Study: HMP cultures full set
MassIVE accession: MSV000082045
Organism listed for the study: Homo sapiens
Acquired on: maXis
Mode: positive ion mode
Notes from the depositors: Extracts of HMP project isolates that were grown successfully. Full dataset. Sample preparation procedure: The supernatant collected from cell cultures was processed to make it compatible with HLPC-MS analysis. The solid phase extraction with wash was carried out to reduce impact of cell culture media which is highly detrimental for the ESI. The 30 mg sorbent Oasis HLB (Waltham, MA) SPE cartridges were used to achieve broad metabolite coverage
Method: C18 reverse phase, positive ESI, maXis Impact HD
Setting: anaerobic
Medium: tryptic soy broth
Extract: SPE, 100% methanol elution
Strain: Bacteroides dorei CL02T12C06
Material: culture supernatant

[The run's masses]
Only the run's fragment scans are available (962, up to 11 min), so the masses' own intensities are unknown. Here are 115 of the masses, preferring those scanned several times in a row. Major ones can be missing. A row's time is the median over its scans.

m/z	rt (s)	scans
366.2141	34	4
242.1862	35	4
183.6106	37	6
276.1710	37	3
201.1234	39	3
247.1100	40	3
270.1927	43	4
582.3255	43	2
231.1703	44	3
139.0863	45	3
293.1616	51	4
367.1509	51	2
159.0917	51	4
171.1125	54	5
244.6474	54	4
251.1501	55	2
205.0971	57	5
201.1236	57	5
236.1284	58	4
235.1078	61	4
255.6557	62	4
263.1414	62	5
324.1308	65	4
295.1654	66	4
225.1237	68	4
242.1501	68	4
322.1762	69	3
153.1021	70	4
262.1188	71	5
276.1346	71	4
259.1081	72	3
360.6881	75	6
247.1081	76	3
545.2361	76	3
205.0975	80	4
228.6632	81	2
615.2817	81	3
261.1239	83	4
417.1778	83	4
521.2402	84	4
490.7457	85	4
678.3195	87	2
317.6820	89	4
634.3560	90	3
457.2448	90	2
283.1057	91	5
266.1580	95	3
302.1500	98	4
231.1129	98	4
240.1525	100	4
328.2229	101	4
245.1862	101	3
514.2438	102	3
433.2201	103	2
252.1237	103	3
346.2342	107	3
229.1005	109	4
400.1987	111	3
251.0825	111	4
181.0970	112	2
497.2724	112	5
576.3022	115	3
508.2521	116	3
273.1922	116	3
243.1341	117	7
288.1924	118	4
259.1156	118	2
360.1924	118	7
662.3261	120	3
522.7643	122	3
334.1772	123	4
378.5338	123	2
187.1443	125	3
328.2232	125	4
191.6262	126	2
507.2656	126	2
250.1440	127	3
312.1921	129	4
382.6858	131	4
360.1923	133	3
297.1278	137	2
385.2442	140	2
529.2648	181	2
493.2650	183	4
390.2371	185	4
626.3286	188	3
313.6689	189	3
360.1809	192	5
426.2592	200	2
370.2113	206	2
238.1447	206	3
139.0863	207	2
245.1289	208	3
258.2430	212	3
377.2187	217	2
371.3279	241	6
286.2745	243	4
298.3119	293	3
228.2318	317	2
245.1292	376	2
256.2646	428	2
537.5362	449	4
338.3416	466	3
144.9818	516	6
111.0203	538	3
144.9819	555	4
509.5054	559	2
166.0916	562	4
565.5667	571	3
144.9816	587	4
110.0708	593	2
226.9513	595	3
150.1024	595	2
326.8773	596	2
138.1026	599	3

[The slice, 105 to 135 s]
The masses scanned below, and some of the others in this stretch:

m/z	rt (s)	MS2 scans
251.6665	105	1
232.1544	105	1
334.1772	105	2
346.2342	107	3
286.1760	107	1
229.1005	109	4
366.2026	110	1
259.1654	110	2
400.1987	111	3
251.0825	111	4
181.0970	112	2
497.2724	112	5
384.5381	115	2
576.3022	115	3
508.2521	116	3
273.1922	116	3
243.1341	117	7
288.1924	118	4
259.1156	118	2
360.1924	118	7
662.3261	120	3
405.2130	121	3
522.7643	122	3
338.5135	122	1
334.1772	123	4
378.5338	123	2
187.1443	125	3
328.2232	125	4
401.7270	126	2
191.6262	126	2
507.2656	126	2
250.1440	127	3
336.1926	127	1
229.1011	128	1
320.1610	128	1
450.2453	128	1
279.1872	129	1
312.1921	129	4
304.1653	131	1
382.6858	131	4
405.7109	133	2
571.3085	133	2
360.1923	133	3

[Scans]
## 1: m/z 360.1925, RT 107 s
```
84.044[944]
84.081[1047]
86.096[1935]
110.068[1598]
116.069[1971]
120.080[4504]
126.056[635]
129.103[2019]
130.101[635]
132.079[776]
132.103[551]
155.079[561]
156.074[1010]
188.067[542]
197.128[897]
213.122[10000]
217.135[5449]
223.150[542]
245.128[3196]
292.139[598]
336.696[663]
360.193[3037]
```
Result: Tentative composition C19H26N3O4+. This scan alone may not settle the call. Confidence 0.69.
Peak assignments: m/z 245.128 C14H17N2O2+ | m/z 213.122 C10H17N2O3+ | m/z 197.128 C10H17N2O2+ | m/z 188.067 C6H10N3O4+ | m/z 129.103 C6H13N2O+ | m/z 86.096 C5H12N+ | m/z 84.081 C5H10N+ | m/z 84.044 C4H6NO+
Structure candidates for C19H25N3O4 [M+H]+, most likely first: Phe-Pro-Pro, NC(Cc1ccccc1)C(=O)N1CCCC1C(=O)N1CCCC1C(=O)O: 24% | Pro-Phe-Pro, O=C(NC(Cc1ccccc1)C(=O)N1CCCC1C(=O)O)C1CCCN1: 10% | something else: 66%

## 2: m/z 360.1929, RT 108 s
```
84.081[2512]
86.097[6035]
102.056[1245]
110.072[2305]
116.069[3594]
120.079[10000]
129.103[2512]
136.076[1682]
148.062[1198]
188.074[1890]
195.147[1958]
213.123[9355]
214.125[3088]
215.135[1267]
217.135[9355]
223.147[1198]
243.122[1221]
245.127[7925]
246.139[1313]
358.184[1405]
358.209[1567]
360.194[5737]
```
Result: Fragments with one fitting formula: 129.103 C6H13N2O+, 116.069 C5H10NO2+, 102.056 C4H8NO2+, 86.097 C5H12N+, 84.081 C5H10N+.

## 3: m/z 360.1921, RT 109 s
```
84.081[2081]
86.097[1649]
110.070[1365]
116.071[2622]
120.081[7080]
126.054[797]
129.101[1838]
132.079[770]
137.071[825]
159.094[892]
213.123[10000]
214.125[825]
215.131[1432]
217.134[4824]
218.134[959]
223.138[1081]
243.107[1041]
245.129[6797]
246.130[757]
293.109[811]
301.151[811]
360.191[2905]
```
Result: Tentative composition C19H26N3O4+. This scan alone may not settle the call. Confidence 0.73.
Peak assignments: m/z 360.191 C19H26N3O4+ precursor | m/z 245.129 C14H17N2O2+ | m/z 217.134 C13H17N2O+ | m/z 215.131 C14H17NO+• | m/z 213.123 C10H17N2O3+ | m/z 137.071 C7H9N2O+ | m/z 126.054 C6H8NO2+ | m/z 116.071 C5H10NO2+ | m/z 110.070 C5H8N3+ | m/z 86.097 C5H12N+ | m/z 84.081 C5H10N+
Structure candidates for C19H25N3O4 [M+H]+, most likely first: Phe-Pro-Pro, NC(Cc1ccccc1)C(=O)N1CCCC1C(=O)N1CCCC1C(=O)O: 24% | Pro-Phe-Pro, O=C(NC(Cc1ccccc1)C(=O)N1CCCC1C(=O)O)C1CCCN1: 10% | something else: 66%

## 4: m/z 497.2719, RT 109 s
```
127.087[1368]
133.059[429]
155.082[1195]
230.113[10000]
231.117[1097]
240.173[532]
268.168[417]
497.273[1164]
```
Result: [M+H]+ of C22H36N6O7; a weak lead is CCC(C)C(NC(=O)C1CCCN1C(=O)CN)C(=O)N1CCCC1C(=O)NC(CC(N)=O)C(=O)O or something close to it. Confidence 0.52. Likely class: Polypeptides.
Peak assignments: m/z 497.273 C22H37N6O7+ precursor | m/z 268.168 C18H22NO+ | m/z 240.173 C17H22N+ | m/z 230.113 C9H16N3O4+ | m/z 155.082 C7H11N2O2+ | m/z 127.087 C6H11N2O+

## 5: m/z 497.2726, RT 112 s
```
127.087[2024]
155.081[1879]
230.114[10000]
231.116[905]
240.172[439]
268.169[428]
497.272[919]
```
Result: [M+H]+ of C22H36N6O7; a weak lead is CCC(C)C(NC(=O)C1CCCN1C(=O)CN)C(=O)N1CCCC1C(=O)NC(CC(N)=O)C(=O)O or something close to it. Confidence 0.52. Likely class: Polypeptides.
Peak assignments: m/z 497.272 C22H37N6O7+ precursor | m/z 268.169 C18H22NO+ | m/z 240.172 C17H22N+ | m/z 230.114 C9H16N3O4+ | m/z 155.081 C7H11N2O2+ | m/z 127.087 C6H11N2O+

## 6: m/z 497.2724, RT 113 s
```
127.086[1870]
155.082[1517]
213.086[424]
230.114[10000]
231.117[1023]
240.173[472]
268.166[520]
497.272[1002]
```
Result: [M+H]+ of C22H36N6O7; a weak lead is CCC(C)C(NC(=O)C1CCCN1C(=O)CN)C(=O)N1CCCC1C(=O)NC(CC(N)=O)C(=O)O or something close to it. Confidence 0.52. Likely class: Polypeptides.
Peak assignments: m/z 497.272 C22H37N6O7+ precursor | m/z 240.173 C17H22N+ | m/z 230.114 C9H16N3O4+ | m/z 155.082 C7H11N2O2+ | m/z 127.086 C6H11N2O+

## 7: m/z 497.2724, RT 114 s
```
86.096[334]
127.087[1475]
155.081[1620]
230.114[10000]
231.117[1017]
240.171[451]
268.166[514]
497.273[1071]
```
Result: [M+H]+ of C22H36N6O7; a weak lead is CCC(C)C(NC(=O)C1CCCN1C(=O)CN)C(=O)N1CCCC1C(=O)NC(CC(N)=O)C(=O)O or something close to it. Confidence 0.52. Likely class: Polypeptides.
Peak assignments: m/z 497.273 C22H37N6O7+ precursor | m/z 268.166 C13H22N3O3+ | m/z 240.171 C12H22N3O2+ | m/z 230.114 C9H16N3O4+ | m/z 155.081 C7H11N2O2+ | m/z 127.087 C6H11N2O+

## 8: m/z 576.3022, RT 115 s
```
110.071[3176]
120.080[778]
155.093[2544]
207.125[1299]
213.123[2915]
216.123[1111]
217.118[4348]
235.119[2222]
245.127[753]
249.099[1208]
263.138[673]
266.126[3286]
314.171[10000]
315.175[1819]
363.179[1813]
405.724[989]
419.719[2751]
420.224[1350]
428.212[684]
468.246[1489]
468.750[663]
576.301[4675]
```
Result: Tentative composition C28H42N5O8+. This scan alone may not settle the call. Confidence 0.64.
Peak assignments: m/z 576.301 C28H42N5O8+ precursor | m/z 428.212 C18H30N5O7+ | m/z 420.224 C20H30N5O5+ | m/z 363.179 C20H27O6+ | m/z 263.138 C14H19N2O3+ | m/z 245.127 C14H17N2O2+ | m/z 235.119 C11H15N4O2+ | m/z 217.118 C9H17N2O4+ | m/z 213.123 C10H17N2O3+ | m/z 207.125 C12H17NO2+• | m/z 155.093 C6H11N4O+ | m/z 110.071 C5H8N3+

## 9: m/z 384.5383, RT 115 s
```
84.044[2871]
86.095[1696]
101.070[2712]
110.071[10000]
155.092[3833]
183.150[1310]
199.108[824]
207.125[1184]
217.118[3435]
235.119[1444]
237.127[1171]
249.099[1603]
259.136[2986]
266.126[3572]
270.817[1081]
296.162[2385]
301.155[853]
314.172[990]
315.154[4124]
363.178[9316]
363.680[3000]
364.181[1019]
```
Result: Fragments with one fitting formula: 101.070 C4H9N2O+, 86.095 C5H12N+, 84.044 C4H6NO+.

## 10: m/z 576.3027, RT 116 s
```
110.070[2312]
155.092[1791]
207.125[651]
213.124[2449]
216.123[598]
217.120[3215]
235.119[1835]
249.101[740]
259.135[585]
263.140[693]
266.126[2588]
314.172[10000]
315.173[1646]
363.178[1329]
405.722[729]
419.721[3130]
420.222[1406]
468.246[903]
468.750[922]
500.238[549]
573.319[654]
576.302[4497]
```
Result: Tentative composition C28H42N5O8+. This scan alone may not settle the call. Confidence 0.65.
Peak assignments: m/z 576.302 C28H42N5O8+ precursor | m/z 500.238 C26H34N3O7+ | m/z 420.222 C20H30N5O5+ | m/z 263.140 C14H19N2O3+ | m/z 249.101 C16H13N2O+ | m/z 235.119 C11H15N4O2+ | m/z 217.120 C12H15N3O+• | m/z 213.124 C10H17N2O3+ | m/z 155.092 C6H11N4O+ | m/z 110.070 C5H8N3+

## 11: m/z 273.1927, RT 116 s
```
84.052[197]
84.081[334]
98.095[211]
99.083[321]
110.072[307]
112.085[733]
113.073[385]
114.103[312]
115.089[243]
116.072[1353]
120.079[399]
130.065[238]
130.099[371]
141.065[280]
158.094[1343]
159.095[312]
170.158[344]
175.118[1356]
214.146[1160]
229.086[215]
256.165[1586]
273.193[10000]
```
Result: [M+H]+ of C12H24N4O3; a weak lead is Arg-C6:0, CCCCCC(=O)NC(CCCNC(=N)N)C(=O)O or something close to it. The candidate was generated in silico. Confidence 0.62. Likely class: Carboxylic acids and derivatives.
Peak assignments: m/z 273.193 C12H25N4O3+ precursor | m/z 256.165 C12H22N3O3+ | m/z 175.118 C6H15N4O2+ | m/z 141.065 C6H9N2O2+ | m/z 130.065 C9H8N+ | m/z 114.103 C5H12N3+ | m/z 112.085 C5H10N3+ | m/z 98.095 C6H12N+ | m/z 84.081 C5H10N+

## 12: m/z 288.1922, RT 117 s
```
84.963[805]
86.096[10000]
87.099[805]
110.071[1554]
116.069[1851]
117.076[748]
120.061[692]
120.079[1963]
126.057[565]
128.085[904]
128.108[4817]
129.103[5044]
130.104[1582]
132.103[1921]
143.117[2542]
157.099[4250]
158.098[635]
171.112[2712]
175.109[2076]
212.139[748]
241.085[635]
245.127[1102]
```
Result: Tentative composition C13H26N3O4+. Confidence 0.58. Likely class: Carboxylic acids and derivatives.
Peak assignments: m/z 212.139 C10H18N3O2+ | m/z 175.109 C10H13N3+• | m/z 171.112 C8H15N2O2+ | m/z 143.117 C7H15N2O+ | m/z 129.103 C6H13N2O+ | m/z 110.071 C5H8N3+ | m/z 86.096 C5H12N+
Structure candidates for C13H25N3O4 [M+H]+, most likely first: Leu-Gly-Val, CC(C)CC(N)C(=O)NCC(=O)NC(C(=O)O)C(C)C: 10% | Gly-Ile-Val, CCC(C)C(NC(=O)CN)C(=O)NC(C(=O)O)C(C)C: 6% | CCCCC(NC(=O)C(CC(C)C)NC(N)=O)C(=O)O: 6% | Gly-Val-Leu, CC(C)CC(NC(=O)C(NC(=O)CN)C(C)C)C(=O)O: 4% | Gly-Val-Ile, CCC(C)C(NC(=O)C(NC(=O)CN)C(C)C)C(=O)O: 3% | something else: 71%

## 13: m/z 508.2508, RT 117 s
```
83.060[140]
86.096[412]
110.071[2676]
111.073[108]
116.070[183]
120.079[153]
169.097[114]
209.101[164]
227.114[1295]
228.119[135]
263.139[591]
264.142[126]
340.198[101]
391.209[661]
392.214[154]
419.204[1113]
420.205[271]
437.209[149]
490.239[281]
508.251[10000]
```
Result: Ion C22H34N7O7+, likely [M+H]+ of C22H33N7O7; structure open. Confidence 0.88. Likely class: Polypeptides.
Peak assignments: m/z 508.251 C22H34N7O7+ precursor | m/z 490.239 C22H32N7O6+ | m/z 419.204 C19H27N6O5+ | m/z 391.209 C18H27N6O4+ | m/z 263.139 C14H19N2O3+ | m/z 227.114 C9H15N4O3+ | m/z 169.097 C8H13N2O2+ | m/z 116.070 C5H10NO2+ | m/z 110.071 C5H8N3+ | m/z 86.096 C5H12N+ | m/z 83.060 C4H7N2+
Structure candidates for C22H33N7O7 [M+H]+, most likely first: CC(C)CC(NC(=O)CNC(=O)C1CCC(=O)N1)C(=O)NC(Cc1cnc[nH]1)C(=O)NC(C)C(=O)O (in silico): 12% | CCC(C)C(NC(=O)CNC(=O)C1CCC(=O)N1)C(=O)NC(Cc1cnc[nH]1)C(=O)NC(C)C(=O)O (in silico): 7% | something else: 81%

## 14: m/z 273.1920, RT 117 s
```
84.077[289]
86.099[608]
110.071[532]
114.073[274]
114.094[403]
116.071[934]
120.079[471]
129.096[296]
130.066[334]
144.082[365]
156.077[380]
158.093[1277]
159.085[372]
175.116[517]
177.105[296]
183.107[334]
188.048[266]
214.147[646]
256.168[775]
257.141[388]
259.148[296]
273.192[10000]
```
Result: Ion C12H25N4O3+, likely [M+H]+ of C12H24N4O3; structure open.

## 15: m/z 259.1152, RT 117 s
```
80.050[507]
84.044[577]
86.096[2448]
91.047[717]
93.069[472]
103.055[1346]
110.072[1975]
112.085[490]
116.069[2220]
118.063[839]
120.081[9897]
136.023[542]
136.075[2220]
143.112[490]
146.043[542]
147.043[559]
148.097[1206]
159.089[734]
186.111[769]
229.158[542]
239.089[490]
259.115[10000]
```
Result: Fragments with one fitting formula: 103.055 C8H7+, 86.096 C5H12N+, 84.044 C4H6NO+, 80.050 C5H6N+.

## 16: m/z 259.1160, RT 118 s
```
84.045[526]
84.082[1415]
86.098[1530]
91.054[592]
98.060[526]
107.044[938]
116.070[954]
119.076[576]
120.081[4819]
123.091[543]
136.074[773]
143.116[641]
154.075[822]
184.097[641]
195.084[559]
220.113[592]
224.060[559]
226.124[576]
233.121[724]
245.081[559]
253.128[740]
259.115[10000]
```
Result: Fragments with one fitting formula: 123.091 C7H11N2+, 116.070 C5H10NO2+, 91.054 C7H7+, 84.045 C4H6NO+.

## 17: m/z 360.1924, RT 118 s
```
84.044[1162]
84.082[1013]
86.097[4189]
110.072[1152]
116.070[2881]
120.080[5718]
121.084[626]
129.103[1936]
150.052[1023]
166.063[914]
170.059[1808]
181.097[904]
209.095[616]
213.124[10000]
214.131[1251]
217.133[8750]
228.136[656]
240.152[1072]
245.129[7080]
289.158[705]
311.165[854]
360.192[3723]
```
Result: [M+H]+ of C19H25N3O4; a weak lead is Phe-Pro-Pro, NC(Cc1ccccc1)C(=O)N1CCCC1C(=O)N1CCCC1C(=O)O or something close to it. Confidence 0.69. Likely class: Polypeptides.
Peak assignments: m/z 360.192 C19H26N3O4+ precursor | m/z 245.129 C14H17N2O2+ | m/z 240.152 C17H20O+• | m/z 228.136 C15H18NO+ | m/z 217.133 C13H17N2O+ | m/z 213.124 C10H17N2O3+ | m/z 209.095 C15H13O+ | m/z 181.097 C9H13N2O2+ | m/z 170.059 C11H8NO+ | m/z 129.103 C6H13N2O+ | m/z 116.070 C5H10NO2+ | m/z 110.072 C5H8N3+ | m/z 86.097 C5H12N+ | m/z 84.044 C4H6NO+

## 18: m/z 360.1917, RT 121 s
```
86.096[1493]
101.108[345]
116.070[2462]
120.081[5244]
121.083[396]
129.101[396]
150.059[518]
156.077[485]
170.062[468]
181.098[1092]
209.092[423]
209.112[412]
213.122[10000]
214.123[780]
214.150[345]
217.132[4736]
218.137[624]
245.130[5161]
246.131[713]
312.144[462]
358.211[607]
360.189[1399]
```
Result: [M+H]+ of C19H25N3O4; probably Phe-Pro-Pro, NC(Cc1ccccc1)C(=O)N1CCCC1C(=O)N1CCCC1C(=O)O or a near isomer. Confidence 0.72. Likely class: Polypeptides.
Peak assignments: m/z 360.189 C19H26N3O4+ precursor | m/z 217.132 C13H17N2O+ | m/z 213.122 C10H17N2O3+ | m/z 209.092 C10H13N2O3+ | m/z 116.070 C5H10NO2+ | m/z 86.096 C5H12N+

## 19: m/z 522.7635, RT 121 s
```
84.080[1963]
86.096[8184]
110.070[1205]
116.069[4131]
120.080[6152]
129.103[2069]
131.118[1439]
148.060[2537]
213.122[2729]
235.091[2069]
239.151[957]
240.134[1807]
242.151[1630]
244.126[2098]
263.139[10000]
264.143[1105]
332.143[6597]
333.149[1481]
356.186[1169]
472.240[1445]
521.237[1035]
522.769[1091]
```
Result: Fragments with one fitting formula: 131.118 C6H15N2O+, 129.103 C6H13N2O+, 116.069 C5H10NO2+, 86.096 C5H12N+, 84.080 C5H10N+.

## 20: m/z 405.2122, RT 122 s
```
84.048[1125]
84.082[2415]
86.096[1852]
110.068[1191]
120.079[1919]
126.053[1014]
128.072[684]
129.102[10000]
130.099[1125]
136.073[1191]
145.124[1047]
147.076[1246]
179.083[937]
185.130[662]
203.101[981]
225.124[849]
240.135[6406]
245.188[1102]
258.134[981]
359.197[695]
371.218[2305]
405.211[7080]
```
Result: Tentative composition C20H29N4O5+. This scan alone may not settle the call. Confidence 0.76.
Peak assignments: m/z 405.211 C20H29N4O5+ precursor | m/z 258.134 C12H20NO5+ | m/z 245.188 C17H25O+ | m/z 225.124 C11H17N2O3+ | m/z 203.101 C8H15N2O4+ | m/z 147.076 C5H11N2O3+ | m/z 129.102 C6H13N2O+ | m/z 126.053 C4H6N4O+• | m/z 86.096 C5H12N+ | m/z 84.082 C5H10N+

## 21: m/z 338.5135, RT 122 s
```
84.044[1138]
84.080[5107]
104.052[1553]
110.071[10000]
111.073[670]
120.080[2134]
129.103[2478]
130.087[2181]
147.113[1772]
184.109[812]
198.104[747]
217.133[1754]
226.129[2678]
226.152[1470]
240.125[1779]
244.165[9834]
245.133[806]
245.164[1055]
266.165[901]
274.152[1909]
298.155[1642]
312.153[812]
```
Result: Fragments with one fitting formula: 130.087 C6H12NO2+, 129.103 C6H13N2O+, 84.080 C5H10N+, 84.044 C4H6NO+.

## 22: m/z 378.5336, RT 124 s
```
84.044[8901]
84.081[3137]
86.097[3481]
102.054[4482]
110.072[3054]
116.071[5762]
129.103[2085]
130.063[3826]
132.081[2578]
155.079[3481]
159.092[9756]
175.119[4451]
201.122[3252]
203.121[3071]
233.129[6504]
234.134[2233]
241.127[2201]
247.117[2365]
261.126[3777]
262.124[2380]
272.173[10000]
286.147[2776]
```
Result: Fragments with one fitting formula: 132.081 C9H10N+, 129.103 C6H13N2O+, 116.071 C5H10NO2+, 102.054 C4H8NO2+, 86.097 C5H12N+, 84.081 C5H10N+, 84.044 C4H6NO+.

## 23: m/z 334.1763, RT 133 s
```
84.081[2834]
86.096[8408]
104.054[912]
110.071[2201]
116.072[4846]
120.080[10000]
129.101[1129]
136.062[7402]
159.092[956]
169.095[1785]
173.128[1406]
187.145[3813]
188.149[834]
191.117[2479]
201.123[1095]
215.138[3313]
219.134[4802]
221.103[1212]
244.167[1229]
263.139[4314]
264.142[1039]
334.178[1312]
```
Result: Ion C17H24N3O4+, likely [M+H]+ of C17H23N3O4; structure open. This scan alone may not settle the call. Confidence 0.88.
Peak assignments: m/z 334.178 C17H24N3O4+ precursor | m/z 263.139 C14H19N2O3+ | m/z 221.103 C12H15NO3+• | m/z 219.134 C9H19N2O4+ | m/z 215.138 C10H19N2O3+ | m/z 201.123 C9H17N2O3+ | m/z 191.117 C11H15N2O+ | m/z 187.145 C9H19N2O2+ | m/z 173.128 C8H17N2O2+ | m/z 159.092 C10H11N2+ | m/z 136.062 C7H8N2O+• | m/z 129.101 C6H13N2O+ | m/z 110.071 C5H8N3+ | m/z 86.096 C5H12N+ | m/z 84.081 C5H10N+
Structure candidates for C17H23N3O4 [M+H]+, most likely first: Phe-Ala-Pro, CC(NC(=O)C(N)Cc1ccccc1)C(=O)N1CCCC1C(=O)O: 17% | Ala-Phe-Pro, CC(N)C(=O)NC(Cc1ccccc1)C(=O)N1CCCC1C(=O)O: 14% | something else: 69%

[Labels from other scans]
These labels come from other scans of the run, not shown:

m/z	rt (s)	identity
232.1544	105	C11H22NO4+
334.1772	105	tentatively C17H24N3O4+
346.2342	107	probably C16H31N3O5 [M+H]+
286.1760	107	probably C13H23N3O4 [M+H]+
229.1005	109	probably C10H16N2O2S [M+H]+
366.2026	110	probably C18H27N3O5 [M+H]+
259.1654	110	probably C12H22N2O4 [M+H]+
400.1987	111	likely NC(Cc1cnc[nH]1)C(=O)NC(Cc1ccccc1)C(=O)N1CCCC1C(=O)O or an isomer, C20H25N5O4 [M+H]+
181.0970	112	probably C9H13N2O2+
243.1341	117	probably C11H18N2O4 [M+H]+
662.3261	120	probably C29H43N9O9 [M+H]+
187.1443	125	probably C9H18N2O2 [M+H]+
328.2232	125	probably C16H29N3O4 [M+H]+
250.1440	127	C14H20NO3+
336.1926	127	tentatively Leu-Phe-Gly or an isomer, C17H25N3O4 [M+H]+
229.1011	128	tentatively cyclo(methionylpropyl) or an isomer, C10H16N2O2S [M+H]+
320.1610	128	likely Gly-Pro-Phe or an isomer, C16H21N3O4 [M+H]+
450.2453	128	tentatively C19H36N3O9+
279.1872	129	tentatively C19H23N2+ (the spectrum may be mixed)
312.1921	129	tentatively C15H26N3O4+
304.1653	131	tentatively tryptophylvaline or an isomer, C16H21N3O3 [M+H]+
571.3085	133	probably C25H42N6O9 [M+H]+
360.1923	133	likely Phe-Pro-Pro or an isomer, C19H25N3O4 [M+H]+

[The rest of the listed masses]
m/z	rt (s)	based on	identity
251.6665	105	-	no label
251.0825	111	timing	probably [M+Na]+ of the molecule that gives 229.1005 (C10H16N2O2S)
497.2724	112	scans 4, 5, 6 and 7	tentatively CCC(C)C(NC(=O)C1CCCN1C(=O)CN)C(=O)N1CCCC1C(=O)NC(CC(N)=O)C(=O)O or an isomer, C22H36N6O7 [M+H]+
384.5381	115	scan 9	no label
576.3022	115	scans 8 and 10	tentatively C28H42N5O8+
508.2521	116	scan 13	probably C22H33N7O7 [M+H]+
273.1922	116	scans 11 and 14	tentatively Arg-C6:0 or an isomer, C12H24N4O3 [M+H]+
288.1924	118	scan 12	tentatively C13H26N3O4+
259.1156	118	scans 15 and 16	no label
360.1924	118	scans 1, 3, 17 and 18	likely Phe-Pro-Pro or an isomer, C19H25N3O4 [M+H]+
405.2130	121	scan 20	tentatively C20H29N4O5+
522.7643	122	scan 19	no label
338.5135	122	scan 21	no label
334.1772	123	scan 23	probably C17H23N3O4 [M+H]+
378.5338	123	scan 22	no label
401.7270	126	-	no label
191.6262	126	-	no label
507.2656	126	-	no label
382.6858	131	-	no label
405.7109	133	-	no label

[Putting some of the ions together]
- At 109 s, 2 masses probably come from one molecule, C10H16N2O2S: 229.1005 [M+H]+ and 251.0825 [M+Na]+.